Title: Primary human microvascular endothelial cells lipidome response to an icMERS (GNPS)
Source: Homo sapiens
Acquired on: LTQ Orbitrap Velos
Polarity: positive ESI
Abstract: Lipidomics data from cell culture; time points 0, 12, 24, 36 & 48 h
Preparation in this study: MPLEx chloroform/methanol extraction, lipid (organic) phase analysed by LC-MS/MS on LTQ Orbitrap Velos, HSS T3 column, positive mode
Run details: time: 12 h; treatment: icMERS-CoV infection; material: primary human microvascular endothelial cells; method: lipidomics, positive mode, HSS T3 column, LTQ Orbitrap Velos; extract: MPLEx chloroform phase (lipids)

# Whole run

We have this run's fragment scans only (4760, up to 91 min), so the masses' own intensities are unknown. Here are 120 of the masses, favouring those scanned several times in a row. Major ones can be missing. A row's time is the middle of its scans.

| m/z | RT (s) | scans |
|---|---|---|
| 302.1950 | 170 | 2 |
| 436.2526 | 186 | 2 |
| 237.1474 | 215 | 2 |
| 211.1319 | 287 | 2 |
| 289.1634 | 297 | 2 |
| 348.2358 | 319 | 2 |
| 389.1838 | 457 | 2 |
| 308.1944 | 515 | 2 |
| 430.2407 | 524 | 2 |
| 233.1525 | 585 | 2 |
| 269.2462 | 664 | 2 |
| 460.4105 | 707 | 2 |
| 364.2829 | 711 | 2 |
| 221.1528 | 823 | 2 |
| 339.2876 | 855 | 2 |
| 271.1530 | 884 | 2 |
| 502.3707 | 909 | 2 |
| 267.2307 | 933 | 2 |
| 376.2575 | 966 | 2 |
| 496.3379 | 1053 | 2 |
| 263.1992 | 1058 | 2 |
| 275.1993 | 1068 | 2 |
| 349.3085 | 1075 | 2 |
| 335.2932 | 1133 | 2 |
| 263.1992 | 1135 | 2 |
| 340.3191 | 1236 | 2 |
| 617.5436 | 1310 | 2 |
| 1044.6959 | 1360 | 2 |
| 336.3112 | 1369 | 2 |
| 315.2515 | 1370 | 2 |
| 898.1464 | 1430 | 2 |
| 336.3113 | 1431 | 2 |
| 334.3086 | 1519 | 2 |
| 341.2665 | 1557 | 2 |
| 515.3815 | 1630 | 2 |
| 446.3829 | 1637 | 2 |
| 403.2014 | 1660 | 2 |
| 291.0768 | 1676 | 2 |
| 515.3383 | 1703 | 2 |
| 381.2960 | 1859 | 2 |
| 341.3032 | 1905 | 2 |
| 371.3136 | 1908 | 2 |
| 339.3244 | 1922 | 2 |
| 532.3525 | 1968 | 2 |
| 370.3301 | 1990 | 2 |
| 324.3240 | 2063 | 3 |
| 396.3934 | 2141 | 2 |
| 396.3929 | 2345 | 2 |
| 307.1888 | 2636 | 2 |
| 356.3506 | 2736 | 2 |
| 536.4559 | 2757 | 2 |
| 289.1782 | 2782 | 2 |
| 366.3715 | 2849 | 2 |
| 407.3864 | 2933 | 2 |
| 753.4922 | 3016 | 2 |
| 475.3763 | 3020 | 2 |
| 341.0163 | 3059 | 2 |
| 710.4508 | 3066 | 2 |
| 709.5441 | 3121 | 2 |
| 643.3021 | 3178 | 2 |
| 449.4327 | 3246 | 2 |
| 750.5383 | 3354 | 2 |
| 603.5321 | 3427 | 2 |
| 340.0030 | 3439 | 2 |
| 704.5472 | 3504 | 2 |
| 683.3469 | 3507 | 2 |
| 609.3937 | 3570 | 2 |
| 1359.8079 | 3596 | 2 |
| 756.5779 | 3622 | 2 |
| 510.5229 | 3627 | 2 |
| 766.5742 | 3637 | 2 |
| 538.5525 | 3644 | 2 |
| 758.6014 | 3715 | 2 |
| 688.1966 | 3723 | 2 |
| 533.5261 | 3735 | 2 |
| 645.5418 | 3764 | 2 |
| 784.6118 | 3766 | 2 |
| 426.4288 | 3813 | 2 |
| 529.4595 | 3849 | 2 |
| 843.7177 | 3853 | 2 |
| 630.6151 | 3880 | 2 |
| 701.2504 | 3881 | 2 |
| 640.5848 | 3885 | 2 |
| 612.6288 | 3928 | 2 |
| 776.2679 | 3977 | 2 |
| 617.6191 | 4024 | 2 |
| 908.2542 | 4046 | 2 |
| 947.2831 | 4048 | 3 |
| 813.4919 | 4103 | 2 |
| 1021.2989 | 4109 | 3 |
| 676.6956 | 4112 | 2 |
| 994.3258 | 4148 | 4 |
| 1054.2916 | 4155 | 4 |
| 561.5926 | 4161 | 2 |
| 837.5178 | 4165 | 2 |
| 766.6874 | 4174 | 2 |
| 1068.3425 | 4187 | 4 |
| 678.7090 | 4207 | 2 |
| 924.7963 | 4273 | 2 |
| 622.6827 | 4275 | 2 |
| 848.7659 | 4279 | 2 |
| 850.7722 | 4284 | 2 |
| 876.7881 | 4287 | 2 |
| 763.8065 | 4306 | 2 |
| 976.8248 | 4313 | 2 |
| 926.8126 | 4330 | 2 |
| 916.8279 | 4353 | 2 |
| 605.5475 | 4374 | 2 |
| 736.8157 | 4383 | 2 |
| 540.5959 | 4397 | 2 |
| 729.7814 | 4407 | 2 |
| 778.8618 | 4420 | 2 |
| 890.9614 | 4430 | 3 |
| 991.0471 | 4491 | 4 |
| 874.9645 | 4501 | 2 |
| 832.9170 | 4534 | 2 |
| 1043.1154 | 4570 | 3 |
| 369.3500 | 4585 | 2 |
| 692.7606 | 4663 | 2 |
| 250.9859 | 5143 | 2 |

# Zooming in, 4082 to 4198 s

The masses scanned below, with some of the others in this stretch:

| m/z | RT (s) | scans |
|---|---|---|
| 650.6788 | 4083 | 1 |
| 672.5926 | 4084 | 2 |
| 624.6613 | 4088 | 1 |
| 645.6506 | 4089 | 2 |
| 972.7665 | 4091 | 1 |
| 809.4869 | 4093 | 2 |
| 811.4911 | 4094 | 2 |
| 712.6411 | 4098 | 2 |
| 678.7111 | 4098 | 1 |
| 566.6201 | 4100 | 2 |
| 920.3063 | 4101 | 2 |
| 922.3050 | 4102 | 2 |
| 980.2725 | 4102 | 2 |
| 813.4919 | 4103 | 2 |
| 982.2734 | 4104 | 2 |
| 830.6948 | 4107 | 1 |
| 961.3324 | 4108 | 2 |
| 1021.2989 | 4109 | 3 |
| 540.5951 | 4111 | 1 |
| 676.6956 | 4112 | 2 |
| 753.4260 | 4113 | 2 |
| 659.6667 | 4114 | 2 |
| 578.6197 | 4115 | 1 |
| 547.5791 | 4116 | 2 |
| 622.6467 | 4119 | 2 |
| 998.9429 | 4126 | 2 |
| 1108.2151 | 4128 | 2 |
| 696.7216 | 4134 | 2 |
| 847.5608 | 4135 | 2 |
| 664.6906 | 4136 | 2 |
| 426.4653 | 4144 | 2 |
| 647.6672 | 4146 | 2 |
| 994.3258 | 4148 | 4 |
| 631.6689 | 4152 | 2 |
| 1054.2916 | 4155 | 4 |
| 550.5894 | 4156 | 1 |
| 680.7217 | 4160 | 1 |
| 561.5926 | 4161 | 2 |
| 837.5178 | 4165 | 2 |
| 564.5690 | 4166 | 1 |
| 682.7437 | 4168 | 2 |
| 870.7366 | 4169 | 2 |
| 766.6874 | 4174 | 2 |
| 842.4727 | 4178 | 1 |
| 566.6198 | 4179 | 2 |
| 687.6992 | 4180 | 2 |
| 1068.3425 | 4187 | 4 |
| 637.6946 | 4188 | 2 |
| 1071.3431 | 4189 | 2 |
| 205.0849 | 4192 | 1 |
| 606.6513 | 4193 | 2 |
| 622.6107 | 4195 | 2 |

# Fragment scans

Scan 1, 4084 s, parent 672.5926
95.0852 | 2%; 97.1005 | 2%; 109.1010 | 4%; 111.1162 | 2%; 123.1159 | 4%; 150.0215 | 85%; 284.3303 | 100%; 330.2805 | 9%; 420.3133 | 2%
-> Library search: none. Ranked ion formulas (unconfirmed): C40H82NO4S+, score 0.10.

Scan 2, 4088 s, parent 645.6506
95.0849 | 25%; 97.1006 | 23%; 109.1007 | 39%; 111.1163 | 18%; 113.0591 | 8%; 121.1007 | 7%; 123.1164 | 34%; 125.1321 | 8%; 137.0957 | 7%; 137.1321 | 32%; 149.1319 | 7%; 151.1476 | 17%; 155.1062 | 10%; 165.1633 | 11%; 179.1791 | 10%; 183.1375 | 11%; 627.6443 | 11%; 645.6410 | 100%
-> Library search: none. Ranked ion formulas (unconfirmed): C44H85O2+, score 0.86. If C44H85O2+: fragments: 627.6443 C44H83O+, 183.1375 C11H19O2+, 179.1791 C13H23+, 165.1633 C12H21+, 155.1062 C9H15O2+, 151.1476 C11H19+, 149.1319 C11H17+, 137.1321 C10H17+, 137.0957 C9H13O+, 125.1321 C9H17+, 123.1164 C9H15+, 121.1007 C9H13+, 113.0591 C6H9O2+, 111.1163 C8H15+, 109.1007 C8H13+, 97.1006 C7H13+, 95.0849 C7H11+.

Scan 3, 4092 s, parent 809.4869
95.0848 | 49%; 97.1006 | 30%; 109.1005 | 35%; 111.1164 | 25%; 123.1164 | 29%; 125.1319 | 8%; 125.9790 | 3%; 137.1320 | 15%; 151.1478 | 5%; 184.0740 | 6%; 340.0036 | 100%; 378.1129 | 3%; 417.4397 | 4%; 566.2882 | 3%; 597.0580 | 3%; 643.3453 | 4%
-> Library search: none. No formula scored well. Low-mass fragments fit 151.1478 C11H19+, 137.1320 C10H17+, 125.1319 C9H17+, 123.1164 C9H15+, 111.1164 C8H15+, 109.1005 C8H13+, 97.1006 C7H13+, 95.0848 C7H11+.

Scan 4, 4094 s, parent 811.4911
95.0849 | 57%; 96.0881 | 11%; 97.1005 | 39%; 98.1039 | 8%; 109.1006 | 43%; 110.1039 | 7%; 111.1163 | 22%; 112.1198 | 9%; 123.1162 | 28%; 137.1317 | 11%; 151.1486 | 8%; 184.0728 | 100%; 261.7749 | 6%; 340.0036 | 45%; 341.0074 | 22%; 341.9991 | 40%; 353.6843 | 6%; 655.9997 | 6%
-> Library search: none. No formula scored well. Low-mass fragments fit 137.1317 C10H17+, 123.1162 C9H15+, 111.1163 C8H15+, 109.1006 C8H13+, 97.1005 C7H13+, 95.0849 C7H11+.

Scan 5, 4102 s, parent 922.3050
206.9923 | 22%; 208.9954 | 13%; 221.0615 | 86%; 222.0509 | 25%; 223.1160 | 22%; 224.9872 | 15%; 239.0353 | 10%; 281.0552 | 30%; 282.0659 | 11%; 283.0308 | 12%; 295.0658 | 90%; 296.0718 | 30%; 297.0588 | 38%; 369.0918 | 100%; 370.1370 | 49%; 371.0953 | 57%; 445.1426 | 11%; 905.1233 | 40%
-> Likely siloxane background ion. This scan alone may not settle the call.

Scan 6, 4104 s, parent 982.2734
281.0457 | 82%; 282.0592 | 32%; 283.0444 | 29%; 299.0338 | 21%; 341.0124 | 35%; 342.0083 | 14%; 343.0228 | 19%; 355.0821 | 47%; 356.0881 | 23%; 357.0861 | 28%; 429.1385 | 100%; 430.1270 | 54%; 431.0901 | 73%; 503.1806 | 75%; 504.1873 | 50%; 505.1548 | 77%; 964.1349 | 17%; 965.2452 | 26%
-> Likely siloxane background ion. This scan alone may not settle the call.

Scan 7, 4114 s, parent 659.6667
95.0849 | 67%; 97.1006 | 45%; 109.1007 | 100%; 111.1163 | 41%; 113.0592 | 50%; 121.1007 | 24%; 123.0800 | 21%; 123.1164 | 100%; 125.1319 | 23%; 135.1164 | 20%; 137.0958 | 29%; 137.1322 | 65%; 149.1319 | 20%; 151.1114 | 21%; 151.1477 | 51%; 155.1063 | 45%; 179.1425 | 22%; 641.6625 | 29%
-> Tentative composition C45H87O2+. Another ion of the same compound would help confirm this.
Peaks: m/z 95.0849 C7H11+; m/z 97.1006 C7H13+; m/z 109.1007 C8H13+; m/z 111.1163 C8H15+; m/z 113.0592 C6H9O2+; m/z 121.1007 C9H13+; m/z 123.0800 C8H11O+; m/z 123.1164 C9H15+; m/z 125.1319 C9H17+; m/z 135.1164 C10H15+; m/z 137.0958 C9H13O+; m/z 137.1322 C10H17+; m/z 149.1319 C11H17+; m/z 151.1114 C10H15O+; m/z 151.1477 C11H19+; m/z 155.1063 C9H15O2+; m/z 179.1425 C12H19O+

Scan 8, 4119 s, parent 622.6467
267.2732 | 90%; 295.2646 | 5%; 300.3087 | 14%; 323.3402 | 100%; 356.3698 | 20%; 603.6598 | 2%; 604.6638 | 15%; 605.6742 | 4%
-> Tentative composition C41H84NO2+. This scan alone may not settle the call. Some main peaks are unassigned, so the spectrum may be mixed.

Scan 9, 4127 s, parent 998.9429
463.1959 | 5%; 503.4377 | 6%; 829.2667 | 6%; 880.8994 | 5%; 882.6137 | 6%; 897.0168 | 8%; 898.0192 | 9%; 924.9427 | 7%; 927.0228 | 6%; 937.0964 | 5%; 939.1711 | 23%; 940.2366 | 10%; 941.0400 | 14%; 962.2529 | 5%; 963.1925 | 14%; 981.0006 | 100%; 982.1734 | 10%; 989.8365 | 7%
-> Tentative composition C65H124NO5+. This scan alone may not settle the call.

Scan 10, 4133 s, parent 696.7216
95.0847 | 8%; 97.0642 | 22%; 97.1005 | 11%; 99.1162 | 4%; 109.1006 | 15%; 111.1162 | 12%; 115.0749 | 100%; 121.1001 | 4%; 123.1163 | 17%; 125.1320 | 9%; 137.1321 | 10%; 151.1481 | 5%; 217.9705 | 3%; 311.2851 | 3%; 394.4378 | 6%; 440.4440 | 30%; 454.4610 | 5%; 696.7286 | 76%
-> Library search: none. Ranked ion formulas (unconfirmed): C45H94NO3+, score 0.52. If C45H94NO3+: fragments: 454.4610 C29H60NO2+, 440.4440 C28H58NO2+, 394.4378 C27H56N+, 151.1481 C11H19+, 137.1321 C10H17+, 125.1320 C9H17+, 123.1163 C9H15+, 115.0749 C6H11O2+, 111.1162 C8H15+, 109.1006 C8H13+, 97.1005 C7H13+, 97.0642 C6H9O+, 95.0847 C7H11+.

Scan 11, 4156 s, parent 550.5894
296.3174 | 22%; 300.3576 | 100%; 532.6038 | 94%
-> Tentative composition C37H76NO+.

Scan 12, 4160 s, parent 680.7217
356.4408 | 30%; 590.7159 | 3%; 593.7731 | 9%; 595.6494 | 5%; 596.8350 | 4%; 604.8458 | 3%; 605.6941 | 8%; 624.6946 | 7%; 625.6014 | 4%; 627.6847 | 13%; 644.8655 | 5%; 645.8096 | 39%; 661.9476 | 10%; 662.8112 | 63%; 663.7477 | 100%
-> Likely inorganic or metal-containing ion.

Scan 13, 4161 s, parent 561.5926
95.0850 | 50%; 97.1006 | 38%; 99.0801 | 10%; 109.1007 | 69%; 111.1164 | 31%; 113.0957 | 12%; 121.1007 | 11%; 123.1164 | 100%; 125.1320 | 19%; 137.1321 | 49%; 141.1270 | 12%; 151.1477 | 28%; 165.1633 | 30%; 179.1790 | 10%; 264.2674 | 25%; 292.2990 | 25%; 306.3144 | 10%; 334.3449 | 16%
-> Tentative composition C39H77O+.
Chance of each structure for C39H76O [M+H]+: nonatriacont-30-en-2-one, CCCCCCCCC=CCCCCCCCCCCCCCCCCCCCCCCCCCCCC(C)=O (35%); not listed (65%)
Peaks: m/z 95.0850 C7H11+; m/z 97.1006 C7H13+; m/z 99.0801 C6H11O+; m/z 109.1007 C8H13+; m/z 111.1164 C8H15+; m/z 113.0957 C7H13O+; m/z 121.1007 C9H13+; m/z 123.1164 C9H15+; m/z 125.1320 C9H17+; m/z 137.1321 C10H17+; m/z 141.1270 C9H17O+; m/z 151.1477 C11H19+; m/z 165.1633 C12H21+; m/z 179.1790 C13H23+

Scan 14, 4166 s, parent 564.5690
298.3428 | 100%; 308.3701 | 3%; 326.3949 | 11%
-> Tentative composition C37H74NO2+. Some main peaks are unassigned, so the spectrum may be mixed.

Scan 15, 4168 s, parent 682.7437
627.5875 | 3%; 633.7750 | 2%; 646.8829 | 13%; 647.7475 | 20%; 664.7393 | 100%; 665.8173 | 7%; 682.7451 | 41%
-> Likely inorganic or metal-containing ion. This scan alone may not settle the call.

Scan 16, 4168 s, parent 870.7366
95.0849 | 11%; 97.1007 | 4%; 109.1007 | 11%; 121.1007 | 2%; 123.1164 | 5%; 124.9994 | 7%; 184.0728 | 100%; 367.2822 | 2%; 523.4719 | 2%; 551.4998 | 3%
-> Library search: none. No formula scored well. Low-mass fragments fit 123.1164 C9H15+, 109.1007 C8H13+, 95.0849 C7H11+.

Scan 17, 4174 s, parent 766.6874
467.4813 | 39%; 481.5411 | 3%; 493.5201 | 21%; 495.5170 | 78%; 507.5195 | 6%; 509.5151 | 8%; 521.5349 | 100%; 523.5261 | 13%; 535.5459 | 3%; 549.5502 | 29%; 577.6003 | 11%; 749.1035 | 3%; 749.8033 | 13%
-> The ion is C47H92NO6+. This scan alone may not settle the call.

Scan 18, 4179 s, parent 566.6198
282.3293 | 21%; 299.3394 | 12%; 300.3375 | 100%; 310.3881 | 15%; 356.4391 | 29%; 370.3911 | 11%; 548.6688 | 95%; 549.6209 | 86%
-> Tentative composition C38H80NO+.

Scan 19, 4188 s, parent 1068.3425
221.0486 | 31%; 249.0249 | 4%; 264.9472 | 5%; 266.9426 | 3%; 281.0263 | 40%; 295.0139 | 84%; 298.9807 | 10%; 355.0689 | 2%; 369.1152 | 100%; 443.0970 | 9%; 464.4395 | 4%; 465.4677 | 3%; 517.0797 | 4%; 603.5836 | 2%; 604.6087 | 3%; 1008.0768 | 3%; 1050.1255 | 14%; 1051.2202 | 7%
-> Likely siloxane background ion. This scan alone may not settle the call.

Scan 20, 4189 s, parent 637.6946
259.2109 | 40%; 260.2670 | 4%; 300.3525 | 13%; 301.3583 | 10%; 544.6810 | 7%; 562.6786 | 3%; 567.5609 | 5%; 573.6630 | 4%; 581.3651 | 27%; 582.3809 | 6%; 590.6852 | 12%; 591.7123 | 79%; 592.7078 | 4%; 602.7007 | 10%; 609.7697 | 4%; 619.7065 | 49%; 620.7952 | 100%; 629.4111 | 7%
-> Likely inorganic or metal-containing ion.

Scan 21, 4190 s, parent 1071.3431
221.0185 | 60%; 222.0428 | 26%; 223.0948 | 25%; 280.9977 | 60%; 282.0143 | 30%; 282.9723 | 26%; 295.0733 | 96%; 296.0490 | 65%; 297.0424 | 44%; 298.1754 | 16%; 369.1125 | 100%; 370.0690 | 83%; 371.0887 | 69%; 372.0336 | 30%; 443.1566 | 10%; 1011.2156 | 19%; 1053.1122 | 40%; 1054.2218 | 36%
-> Likely siloxane background ion. This scan alone may not settle the call.

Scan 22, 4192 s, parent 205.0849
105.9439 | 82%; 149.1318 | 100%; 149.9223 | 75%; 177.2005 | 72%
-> Tentative composition C12H13O3+.

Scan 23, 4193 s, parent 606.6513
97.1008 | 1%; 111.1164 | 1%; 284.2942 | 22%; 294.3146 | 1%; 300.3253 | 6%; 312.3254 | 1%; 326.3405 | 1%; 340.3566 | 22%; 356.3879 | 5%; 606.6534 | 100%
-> Tentative composition C41H84NO+.
Chance of each structure for C41H83NO [M+H]+: CCCCCCCCCCCCCCCCCCCCCC(=O)NCCCCCCCCCCCCCCCCCCC (in silico) (7%); CCCCCCCCCCCCCCCCCCCCCCCNC(=O)CCCCCCCCCCCCCCCCC (in silico) (5%); not listed (88%)
Peaks: m/z 284.2942 C18H38NO+; m/z 300.3253 C19H42NO+; m/z 312.3254 C20H42NO+; m/z 340.3566 C22H46NO+; m/z 356.3879 C23H50NO+; m/z 606.6534 precursor

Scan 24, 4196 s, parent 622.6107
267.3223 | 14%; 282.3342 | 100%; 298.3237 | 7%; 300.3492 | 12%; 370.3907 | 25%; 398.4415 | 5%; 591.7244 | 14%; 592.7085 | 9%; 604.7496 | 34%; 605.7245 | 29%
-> Tentative composition C40H80NO3+. This scan alone may not settle the call.

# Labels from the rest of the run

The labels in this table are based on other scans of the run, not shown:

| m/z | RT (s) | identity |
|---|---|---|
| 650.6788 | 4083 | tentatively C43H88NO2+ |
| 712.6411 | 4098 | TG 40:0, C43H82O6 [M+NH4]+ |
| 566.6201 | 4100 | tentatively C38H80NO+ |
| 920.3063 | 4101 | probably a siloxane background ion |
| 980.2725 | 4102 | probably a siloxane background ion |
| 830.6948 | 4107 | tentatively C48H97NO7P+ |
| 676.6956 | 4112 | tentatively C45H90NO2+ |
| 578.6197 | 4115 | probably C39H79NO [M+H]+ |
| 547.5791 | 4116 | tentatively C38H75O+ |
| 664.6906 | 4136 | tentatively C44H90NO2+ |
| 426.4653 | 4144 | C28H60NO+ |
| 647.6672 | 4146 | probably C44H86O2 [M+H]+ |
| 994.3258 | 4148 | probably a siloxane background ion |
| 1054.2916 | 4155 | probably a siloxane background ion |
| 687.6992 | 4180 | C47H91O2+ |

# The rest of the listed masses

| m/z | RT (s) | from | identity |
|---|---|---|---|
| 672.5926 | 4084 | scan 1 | unassigned |
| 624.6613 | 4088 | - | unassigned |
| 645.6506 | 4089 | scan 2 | unassigned |
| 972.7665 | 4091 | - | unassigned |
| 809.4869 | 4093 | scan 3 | unassigned |
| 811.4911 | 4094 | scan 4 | unassigned |
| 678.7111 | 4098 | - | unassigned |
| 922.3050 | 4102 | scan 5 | probably a siloxane background ion |
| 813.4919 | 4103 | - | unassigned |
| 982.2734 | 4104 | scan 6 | probably a siloxane background ion |
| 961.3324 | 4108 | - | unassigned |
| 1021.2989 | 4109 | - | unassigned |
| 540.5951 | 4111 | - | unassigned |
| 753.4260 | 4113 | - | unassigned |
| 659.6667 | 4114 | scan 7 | tentatively C45H87O2+ |
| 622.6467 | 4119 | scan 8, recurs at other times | tentatively C41H84NO2+ (the spectrum may be mixed) (perhaps background, or a peak's tail) |
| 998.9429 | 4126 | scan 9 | tentatively C65H124NO5+ |
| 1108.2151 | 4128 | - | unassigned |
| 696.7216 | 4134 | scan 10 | unassigned |
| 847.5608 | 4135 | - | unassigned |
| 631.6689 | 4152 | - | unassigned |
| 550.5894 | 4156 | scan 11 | tentatively C37H76NO+ |
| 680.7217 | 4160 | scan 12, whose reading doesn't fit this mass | unassigned |
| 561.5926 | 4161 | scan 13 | tentatively C39H77O+ |
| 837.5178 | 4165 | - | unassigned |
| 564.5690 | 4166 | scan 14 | tentatively C37H74NO2+ (the spectrum may be mixed) |
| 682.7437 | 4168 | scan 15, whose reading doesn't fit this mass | unassigned |
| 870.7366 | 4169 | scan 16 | unassigned |
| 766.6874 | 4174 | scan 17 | probably C47H92NO6+ |
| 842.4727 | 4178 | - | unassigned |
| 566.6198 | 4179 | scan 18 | tentatively C38H80NO+ |
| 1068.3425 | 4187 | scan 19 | probably a siloxane background ion |
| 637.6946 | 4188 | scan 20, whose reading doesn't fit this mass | unassigned |
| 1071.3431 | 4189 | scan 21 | probably a siloxane background ion |
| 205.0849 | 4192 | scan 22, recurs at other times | tentatively C12H13O3+ (perhaps background, or a peak's tail) |
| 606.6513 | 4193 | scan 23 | tentatively C41H84NO+ |
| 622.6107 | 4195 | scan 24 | tentatively C40H80NO3+ |